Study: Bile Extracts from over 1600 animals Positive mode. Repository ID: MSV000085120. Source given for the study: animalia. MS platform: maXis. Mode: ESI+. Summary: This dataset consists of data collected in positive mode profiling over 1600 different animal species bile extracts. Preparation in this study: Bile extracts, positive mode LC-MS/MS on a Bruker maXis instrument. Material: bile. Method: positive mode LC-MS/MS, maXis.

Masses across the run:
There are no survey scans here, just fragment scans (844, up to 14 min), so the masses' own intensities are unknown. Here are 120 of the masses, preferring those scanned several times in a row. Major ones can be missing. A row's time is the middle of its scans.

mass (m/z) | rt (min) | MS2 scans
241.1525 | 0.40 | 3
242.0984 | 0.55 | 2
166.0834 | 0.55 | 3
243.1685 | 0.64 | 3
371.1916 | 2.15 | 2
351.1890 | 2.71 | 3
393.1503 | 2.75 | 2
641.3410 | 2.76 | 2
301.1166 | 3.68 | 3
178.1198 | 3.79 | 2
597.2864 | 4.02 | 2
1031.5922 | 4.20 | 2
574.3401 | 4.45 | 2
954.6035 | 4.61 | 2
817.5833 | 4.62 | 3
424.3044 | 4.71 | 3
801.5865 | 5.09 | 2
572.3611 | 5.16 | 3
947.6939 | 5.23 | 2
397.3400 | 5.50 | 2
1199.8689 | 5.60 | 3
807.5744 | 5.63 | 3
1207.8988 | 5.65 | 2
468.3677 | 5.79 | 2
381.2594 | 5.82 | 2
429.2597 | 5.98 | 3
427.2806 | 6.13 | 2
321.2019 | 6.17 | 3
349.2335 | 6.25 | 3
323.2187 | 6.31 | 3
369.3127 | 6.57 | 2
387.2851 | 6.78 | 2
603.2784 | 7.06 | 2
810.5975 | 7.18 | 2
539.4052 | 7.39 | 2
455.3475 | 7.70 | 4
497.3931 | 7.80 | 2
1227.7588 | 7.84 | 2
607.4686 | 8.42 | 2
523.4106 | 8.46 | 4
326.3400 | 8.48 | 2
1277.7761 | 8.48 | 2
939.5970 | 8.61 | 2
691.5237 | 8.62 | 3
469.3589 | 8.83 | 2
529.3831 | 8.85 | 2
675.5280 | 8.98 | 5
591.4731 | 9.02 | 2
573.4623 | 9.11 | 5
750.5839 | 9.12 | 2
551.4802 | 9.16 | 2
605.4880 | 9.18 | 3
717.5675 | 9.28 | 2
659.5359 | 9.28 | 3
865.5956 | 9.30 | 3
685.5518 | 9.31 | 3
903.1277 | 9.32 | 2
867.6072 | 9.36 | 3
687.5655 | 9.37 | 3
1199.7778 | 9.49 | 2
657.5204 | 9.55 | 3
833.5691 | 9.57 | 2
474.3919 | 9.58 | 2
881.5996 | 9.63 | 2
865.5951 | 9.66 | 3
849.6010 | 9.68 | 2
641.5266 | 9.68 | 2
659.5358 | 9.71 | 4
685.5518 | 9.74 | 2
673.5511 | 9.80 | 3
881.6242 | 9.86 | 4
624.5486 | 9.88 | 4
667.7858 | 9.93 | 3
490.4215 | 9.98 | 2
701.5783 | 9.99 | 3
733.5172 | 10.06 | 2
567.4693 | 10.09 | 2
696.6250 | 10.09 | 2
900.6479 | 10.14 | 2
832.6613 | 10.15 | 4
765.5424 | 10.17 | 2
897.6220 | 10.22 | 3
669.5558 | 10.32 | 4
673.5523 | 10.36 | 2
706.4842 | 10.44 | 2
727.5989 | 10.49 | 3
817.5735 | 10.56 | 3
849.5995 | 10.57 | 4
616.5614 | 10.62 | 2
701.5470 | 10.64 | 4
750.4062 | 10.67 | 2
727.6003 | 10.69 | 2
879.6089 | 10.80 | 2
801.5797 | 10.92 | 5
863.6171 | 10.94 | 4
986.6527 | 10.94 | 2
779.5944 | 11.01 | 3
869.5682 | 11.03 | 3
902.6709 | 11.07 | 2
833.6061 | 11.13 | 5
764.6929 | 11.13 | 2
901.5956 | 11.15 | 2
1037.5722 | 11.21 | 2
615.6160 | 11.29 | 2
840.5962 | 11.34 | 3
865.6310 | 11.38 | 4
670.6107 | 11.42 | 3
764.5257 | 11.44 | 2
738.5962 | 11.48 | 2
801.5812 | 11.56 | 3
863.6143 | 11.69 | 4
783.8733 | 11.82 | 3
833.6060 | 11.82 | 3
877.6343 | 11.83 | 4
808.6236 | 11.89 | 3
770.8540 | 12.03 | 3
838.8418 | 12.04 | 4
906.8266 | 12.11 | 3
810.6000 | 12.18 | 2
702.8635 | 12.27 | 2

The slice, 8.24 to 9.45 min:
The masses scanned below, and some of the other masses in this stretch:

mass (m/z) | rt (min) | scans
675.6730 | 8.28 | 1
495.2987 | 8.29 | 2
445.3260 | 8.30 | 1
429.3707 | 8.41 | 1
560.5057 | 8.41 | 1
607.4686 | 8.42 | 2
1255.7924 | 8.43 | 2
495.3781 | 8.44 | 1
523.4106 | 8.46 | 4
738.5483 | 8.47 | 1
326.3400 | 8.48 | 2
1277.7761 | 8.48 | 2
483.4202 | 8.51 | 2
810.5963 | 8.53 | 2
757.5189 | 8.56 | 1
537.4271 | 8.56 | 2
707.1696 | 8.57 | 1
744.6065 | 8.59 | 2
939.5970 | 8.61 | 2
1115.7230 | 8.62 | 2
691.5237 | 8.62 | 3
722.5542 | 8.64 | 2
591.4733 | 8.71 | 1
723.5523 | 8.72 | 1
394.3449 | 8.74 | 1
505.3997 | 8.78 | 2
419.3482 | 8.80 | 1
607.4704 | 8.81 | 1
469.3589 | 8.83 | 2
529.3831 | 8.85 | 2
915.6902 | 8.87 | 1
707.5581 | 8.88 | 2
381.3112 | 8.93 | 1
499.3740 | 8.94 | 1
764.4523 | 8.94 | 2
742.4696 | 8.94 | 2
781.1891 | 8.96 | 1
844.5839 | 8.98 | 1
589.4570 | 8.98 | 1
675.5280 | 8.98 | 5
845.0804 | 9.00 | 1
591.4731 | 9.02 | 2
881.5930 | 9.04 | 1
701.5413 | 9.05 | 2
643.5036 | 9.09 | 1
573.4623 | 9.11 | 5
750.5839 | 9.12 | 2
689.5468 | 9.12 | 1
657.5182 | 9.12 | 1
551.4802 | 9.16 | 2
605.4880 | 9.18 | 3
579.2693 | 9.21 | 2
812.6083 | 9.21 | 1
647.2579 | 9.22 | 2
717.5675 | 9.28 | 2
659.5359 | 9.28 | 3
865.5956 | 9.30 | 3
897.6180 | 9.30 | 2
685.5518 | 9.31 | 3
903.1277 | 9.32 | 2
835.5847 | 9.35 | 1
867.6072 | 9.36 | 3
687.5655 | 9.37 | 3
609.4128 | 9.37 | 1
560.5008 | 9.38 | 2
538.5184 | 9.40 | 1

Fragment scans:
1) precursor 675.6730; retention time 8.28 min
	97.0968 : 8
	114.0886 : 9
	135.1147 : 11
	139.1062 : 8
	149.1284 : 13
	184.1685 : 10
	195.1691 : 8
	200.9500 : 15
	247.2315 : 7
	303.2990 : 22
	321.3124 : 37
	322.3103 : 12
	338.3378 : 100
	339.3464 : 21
The ion is C44H87N2O2+. (p = 0.99). Likely class: Fatty Acyls.
Fragment ions: 338.3378 C22H44NO+; 322.3103 C21H40NO+; 321.3124 C22H41O+; 303.2990 C17H39N2O2+; 184.1685 C11H22NO+; 149.1284 C6H17N2O2+; 135.1147 C10H15+

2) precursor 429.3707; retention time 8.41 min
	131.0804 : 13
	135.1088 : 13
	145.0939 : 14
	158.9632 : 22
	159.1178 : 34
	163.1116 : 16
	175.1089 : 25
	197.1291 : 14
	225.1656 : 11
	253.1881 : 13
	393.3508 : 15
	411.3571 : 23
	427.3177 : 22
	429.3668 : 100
The ion is C29H49O2+.

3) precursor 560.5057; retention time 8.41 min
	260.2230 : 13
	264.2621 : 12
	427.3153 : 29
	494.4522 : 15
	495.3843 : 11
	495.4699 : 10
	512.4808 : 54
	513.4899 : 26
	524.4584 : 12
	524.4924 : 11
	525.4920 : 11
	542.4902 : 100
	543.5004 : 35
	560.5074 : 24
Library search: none. Candidate ion formulas, none certain: C36H66NO3+, score 0.29. Mass differences fit H2O to 542.4902.

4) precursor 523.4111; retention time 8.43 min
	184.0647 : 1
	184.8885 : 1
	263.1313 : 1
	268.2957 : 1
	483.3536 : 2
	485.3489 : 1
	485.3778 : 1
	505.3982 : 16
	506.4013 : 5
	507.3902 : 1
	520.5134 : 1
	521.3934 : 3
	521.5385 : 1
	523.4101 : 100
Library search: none. Candidate ion formulas, none certain: C30H55N2O5+, score 0.57. If right, neutral C30H54N2O5, [M+H]+. Mass differences fit H2O to 505.3982.

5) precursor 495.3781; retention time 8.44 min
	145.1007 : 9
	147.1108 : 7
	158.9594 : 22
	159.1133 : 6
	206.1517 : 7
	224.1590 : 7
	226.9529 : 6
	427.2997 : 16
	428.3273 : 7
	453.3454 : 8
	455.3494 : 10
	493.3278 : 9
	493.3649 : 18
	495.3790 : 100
Best ion formula, uncertain: C31H52NaO3+. This ion alone may not settle the call.

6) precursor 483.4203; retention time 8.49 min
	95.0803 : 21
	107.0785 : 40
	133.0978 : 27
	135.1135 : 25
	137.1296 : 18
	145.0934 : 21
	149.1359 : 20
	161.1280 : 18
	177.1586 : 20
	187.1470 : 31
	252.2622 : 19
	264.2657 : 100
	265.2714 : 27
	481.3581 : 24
Best ion formula, uncertain: C33H55O2+. Some main peaks are unassigned, so the spectrum may be mixed.

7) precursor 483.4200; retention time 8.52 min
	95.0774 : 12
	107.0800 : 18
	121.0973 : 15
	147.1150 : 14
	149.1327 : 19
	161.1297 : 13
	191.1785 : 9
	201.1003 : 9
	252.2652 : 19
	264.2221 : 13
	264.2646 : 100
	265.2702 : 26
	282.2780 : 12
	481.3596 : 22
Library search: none. No confident formula. Fragments with one fitting formula: 107.0800 C3H11N2O2+.

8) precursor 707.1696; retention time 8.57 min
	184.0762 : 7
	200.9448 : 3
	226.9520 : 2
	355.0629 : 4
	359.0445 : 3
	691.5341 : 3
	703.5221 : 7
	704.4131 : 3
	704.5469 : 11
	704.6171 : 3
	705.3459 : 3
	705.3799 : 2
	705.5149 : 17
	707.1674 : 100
Reads as siloxane background ion. A better scan would help confirm this. (p = 0.93)

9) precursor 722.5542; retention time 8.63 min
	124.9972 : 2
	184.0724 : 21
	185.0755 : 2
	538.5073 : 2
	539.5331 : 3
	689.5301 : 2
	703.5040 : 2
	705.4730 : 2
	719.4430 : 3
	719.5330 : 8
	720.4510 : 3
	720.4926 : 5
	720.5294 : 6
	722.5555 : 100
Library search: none. Candidate ion formulas, none certain: C42H76NO8+, score 0.29.

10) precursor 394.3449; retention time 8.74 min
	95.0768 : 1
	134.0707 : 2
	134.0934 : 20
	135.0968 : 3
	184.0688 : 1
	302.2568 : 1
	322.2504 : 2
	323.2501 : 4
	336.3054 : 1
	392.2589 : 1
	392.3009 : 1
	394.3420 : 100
The ion is C28H44N+. A better scan would help confirm this.

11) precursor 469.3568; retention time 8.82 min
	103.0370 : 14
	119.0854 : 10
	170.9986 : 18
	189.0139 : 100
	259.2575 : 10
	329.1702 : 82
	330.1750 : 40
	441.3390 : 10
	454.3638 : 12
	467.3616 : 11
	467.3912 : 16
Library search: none. No confident formula. Fragments with one fitting formula: 119.0854 C9H11+, 103.0370 C4H7O3+.

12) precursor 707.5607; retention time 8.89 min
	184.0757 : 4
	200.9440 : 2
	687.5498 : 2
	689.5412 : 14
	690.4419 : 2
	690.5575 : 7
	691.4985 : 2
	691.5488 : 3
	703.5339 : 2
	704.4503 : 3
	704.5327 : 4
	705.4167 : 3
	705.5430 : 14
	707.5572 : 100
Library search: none. No confident formula. Mass differences fit H2O to 689.5412, HF to 687.5498.

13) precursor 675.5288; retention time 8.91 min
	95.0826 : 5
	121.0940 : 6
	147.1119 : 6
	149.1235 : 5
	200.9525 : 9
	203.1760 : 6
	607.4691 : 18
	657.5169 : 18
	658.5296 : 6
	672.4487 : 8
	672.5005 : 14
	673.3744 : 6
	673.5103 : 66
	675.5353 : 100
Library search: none. No confident formula. Mass differences fit H2O to 657.5169.

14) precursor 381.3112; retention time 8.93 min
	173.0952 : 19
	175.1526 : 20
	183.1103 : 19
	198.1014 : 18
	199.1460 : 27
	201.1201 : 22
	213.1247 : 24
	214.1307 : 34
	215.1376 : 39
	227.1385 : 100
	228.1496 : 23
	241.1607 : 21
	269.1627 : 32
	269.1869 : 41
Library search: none. Candidate ion formulas, none certain: C22H41N2O3+, score 0.24; C25H42NaO+, score 0.11.

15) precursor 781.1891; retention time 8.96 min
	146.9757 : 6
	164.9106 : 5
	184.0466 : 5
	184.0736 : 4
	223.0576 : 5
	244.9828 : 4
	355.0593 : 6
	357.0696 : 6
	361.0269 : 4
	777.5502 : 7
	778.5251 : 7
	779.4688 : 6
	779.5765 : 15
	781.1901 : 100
Reads as siloxane background ion. A better scan would help confirm this. (p = 0.93)

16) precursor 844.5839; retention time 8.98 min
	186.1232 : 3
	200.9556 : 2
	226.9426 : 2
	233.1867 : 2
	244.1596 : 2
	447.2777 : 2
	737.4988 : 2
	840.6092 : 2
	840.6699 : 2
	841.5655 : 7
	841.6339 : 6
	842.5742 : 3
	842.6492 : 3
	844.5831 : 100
Best ion formula, uncertain: C47H84NNaO8P+. This ion alone may not settle the call.

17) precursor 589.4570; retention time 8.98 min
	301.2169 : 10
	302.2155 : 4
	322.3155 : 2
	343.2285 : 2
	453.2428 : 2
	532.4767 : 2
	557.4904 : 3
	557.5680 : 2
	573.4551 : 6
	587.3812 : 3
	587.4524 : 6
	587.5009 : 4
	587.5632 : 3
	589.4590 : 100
Best ion formula, uncertain: C38H62NaO3+. This ion alone may not settle the call.

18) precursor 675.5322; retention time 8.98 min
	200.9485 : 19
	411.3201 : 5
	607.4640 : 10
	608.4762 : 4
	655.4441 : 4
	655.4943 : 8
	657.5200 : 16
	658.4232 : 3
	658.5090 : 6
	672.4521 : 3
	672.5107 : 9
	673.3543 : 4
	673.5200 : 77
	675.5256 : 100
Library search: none. No confident formula. Mass differences fit H2O to 657.5200, C5H8 to 607.4640.

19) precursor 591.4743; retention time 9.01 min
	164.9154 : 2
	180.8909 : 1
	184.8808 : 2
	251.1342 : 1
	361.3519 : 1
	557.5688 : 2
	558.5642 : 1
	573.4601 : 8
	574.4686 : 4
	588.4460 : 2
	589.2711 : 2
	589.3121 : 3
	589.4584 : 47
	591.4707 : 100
The ion is C38H64NaO3+. This ion alone may not settle the call.

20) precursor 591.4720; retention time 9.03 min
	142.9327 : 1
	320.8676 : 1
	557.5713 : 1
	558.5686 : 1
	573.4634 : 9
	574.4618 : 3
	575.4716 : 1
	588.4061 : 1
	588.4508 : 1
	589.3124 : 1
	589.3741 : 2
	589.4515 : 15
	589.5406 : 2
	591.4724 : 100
The ion is C38H64NaO3+. This ion alone may not settle the call.

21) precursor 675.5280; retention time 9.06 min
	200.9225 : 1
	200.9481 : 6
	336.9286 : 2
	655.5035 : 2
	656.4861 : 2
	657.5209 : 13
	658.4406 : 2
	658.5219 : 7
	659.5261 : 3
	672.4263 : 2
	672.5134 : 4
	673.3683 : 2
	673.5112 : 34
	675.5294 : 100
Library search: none. Candidate ion formulas, none certain: C37H75N2O6S+, score 0.13.

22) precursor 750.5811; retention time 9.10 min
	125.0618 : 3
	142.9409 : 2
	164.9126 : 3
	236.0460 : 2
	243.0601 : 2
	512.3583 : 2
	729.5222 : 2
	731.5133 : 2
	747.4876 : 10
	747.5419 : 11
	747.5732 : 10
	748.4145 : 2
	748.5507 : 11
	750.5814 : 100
Best ion formula, uncertain: C44H80NO8+. A better scan would help confirm this.

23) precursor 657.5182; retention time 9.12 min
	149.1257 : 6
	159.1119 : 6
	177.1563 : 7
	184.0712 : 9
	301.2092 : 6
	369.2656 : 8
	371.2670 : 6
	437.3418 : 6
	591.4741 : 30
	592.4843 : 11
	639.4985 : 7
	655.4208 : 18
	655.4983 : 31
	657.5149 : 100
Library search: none. No confident formula. Fragments with one fitting formula: 149.1257 C6H17N2O2+.

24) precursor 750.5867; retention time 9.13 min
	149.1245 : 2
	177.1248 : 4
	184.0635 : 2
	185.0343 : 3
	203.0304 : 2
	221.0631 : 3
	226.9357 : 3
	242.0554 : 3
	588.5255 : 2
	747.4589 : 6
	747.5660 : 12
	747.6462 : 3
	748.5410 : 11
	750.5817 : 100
Best ion formula, uncertain: C44H80NO8+. A better scan would help confirm this.

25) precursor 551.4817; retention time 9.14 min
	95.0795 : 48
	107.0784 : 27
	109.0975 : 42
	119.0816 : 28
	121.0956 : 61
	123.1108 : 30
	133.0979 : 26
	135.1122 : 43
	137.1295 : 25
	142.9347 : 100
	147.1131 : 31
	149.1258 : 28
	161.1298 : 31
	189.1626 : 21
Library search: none. No confident formula. Fragments with one fitting formula: 149.1258 C6H17N2O2+.

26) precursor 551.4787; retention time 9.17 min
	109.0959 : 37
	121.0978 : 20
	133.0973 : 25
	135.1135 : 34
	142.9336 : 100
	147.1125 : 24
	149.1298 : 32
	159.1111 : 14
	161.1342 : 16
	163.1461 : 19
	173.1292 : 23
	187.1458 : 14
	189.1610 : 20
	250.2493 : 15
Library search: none. No confident formula.

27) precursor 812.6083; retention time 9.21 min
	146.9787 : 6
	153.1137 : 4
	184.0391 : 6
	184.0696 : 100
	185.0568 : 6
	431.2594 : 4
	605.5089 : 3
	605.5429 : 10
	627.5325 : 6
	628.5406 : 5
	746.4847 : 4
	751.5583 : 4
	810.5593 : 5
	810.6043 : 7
Best ion formula, uncertain: C46H87NO8P+.

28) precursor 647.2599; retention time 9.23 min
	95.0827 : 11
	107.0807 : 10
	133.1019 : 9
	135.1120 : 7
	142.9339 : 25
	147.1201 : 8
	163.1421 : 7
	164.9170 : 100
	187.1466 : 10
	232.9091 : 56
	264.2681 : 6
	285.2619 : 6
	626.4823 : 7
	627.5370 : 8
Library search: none. No confident formula. Fragments with one fitting formula: 163.1421 C7H19N2O2+.

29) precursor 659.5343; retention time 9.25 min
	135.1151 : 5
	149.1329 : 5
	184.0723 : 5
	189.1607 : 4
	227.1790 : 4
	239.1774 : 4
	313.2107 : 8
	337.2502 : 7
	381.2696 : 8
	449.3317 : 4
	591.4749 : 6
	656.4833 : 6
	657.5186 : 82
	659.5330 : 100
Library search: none. Candidate ion formulas, none certain: C40H71N2O5+, score 0.30.

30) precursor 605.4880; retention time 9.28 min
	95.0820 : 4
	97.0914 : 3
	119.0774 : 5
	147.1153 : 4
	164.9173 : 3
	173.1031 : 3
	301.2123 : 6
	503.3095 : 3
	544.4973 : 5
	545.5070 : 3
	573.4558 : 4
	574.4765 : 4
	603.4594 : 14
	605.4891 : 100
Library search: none. No confident formula. Mass differences fit CH4O to 573.4558. Fragments with one fitting formula: 147.1153 C11H15+.

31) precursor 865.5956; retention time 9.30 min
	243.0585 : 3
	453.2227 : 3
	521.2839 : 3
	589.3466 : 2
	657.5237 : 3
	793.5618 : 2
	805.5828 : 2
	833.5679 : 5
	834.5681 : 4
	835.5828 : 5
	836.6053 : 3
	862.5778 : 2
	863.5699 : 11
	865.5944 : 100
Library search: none. No confident formula. Mass differences fit CH2O to 835.5828, CH4O to 833.5679.

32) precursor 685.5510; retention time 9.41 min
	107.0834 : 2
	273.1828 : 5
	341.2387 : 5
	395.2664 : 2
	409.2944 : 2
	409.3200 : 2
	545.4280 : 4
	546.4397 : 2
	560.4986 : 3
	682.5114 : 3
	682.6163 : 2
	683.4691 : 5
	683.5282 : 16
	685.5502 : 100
Best ion formula, uncertain: C40H78O6P+. This ion alone may not settle the call.

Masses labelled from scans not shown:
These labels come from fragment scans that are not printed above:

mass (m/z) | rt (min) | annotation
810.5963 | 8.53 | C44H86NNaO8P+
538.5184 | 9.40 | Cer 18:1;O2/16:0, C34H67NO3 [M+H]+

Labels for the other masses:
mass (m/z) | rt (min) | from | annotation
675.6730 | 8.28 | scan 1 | C44H87N2O2+
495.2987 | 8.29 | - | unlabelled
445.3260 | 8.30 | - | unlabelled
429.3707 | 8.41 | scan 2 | probably C29H49O2+
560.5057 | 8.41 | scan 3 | unlabelled
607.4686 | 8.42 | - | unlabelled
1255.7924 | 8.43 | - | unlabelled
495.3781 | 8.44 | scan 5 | tentatively C31H52NaO3+
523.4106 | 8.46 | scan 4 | unlabelled
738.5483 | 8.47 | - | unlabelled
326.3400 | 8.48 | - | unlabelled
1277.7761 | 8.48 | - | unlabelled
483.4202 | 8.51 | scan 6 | tentatively C33H55O2+ (the spectrum may be mixed)
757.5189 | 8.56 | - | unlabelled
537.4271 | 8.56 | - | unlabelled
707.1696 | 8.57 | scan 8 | probably a siloxane background ion
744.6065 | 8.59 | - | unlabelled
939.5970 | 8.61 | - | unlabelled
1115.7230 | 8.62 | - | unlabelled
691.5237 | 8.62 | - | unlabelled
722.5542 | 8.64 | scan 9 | unlabelled
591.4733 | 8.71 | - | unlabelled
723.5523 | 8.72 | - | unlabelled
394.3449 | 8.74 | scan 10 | probably C28H44N+
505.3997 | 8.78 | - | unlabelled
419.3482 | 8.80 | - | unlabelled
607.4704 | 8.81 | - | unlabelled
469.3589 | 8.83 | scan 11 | unlabelled
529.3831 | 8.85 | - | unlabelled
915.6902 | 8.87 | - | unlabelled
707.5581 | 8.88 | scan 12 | unlabelled
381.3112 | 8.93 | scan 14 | unlabelled
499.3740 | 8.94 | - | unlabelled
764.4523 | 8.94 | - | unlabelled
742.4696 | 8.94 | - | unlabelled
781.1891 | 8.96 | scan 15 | probably a siloxane background ion
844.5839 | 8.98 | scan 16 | tentatively C47H84NNaO8P+
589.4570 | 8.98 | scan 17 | tentatively C38H62NaO3+
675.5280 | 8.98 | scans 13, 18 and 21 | unlabelled
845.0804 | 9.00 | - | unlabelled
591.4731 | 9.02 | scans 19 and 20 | probably C38H64NaO3+
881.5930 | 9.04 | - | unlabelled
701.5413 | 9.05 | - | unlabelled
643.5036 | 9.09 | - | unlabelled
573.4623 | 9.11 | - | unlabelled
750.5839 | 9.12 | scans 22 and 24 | tentatively C44H80NO8+
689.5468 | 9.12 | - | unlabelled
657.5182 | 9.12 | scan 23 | unlabelled
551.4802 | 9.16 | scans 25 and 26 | unlabelled
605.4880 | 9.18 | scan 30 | unlabelled
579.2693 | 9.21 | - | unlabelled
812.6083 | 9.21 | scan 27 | tentatively C46H87NO8P+
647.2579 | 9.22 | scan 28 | unlabelled
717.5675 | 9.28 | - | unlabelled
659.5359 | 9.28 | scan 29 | unlabelled
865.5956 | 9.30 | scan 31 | unlabelled
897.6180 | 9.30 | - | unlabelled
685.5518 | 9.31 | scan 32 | tentatively C40H78O6P+
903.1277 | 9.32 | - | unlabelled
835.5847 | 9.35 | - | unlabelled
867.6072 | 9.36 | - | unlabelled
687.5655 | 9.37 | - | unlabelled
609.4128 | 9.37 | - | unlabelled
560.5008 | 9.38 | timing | probably [M+Na]+ of the molecule that gives 538.5184 (Cer 18:1;O2/16:0)

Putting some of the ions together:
- At 9.40 min, 2 masses probably come from one molecule, Cer 18:1;O2/16:0 (C34H67NO3): 538.5184 [M+H]+ and 560.5008 [M+Na]+.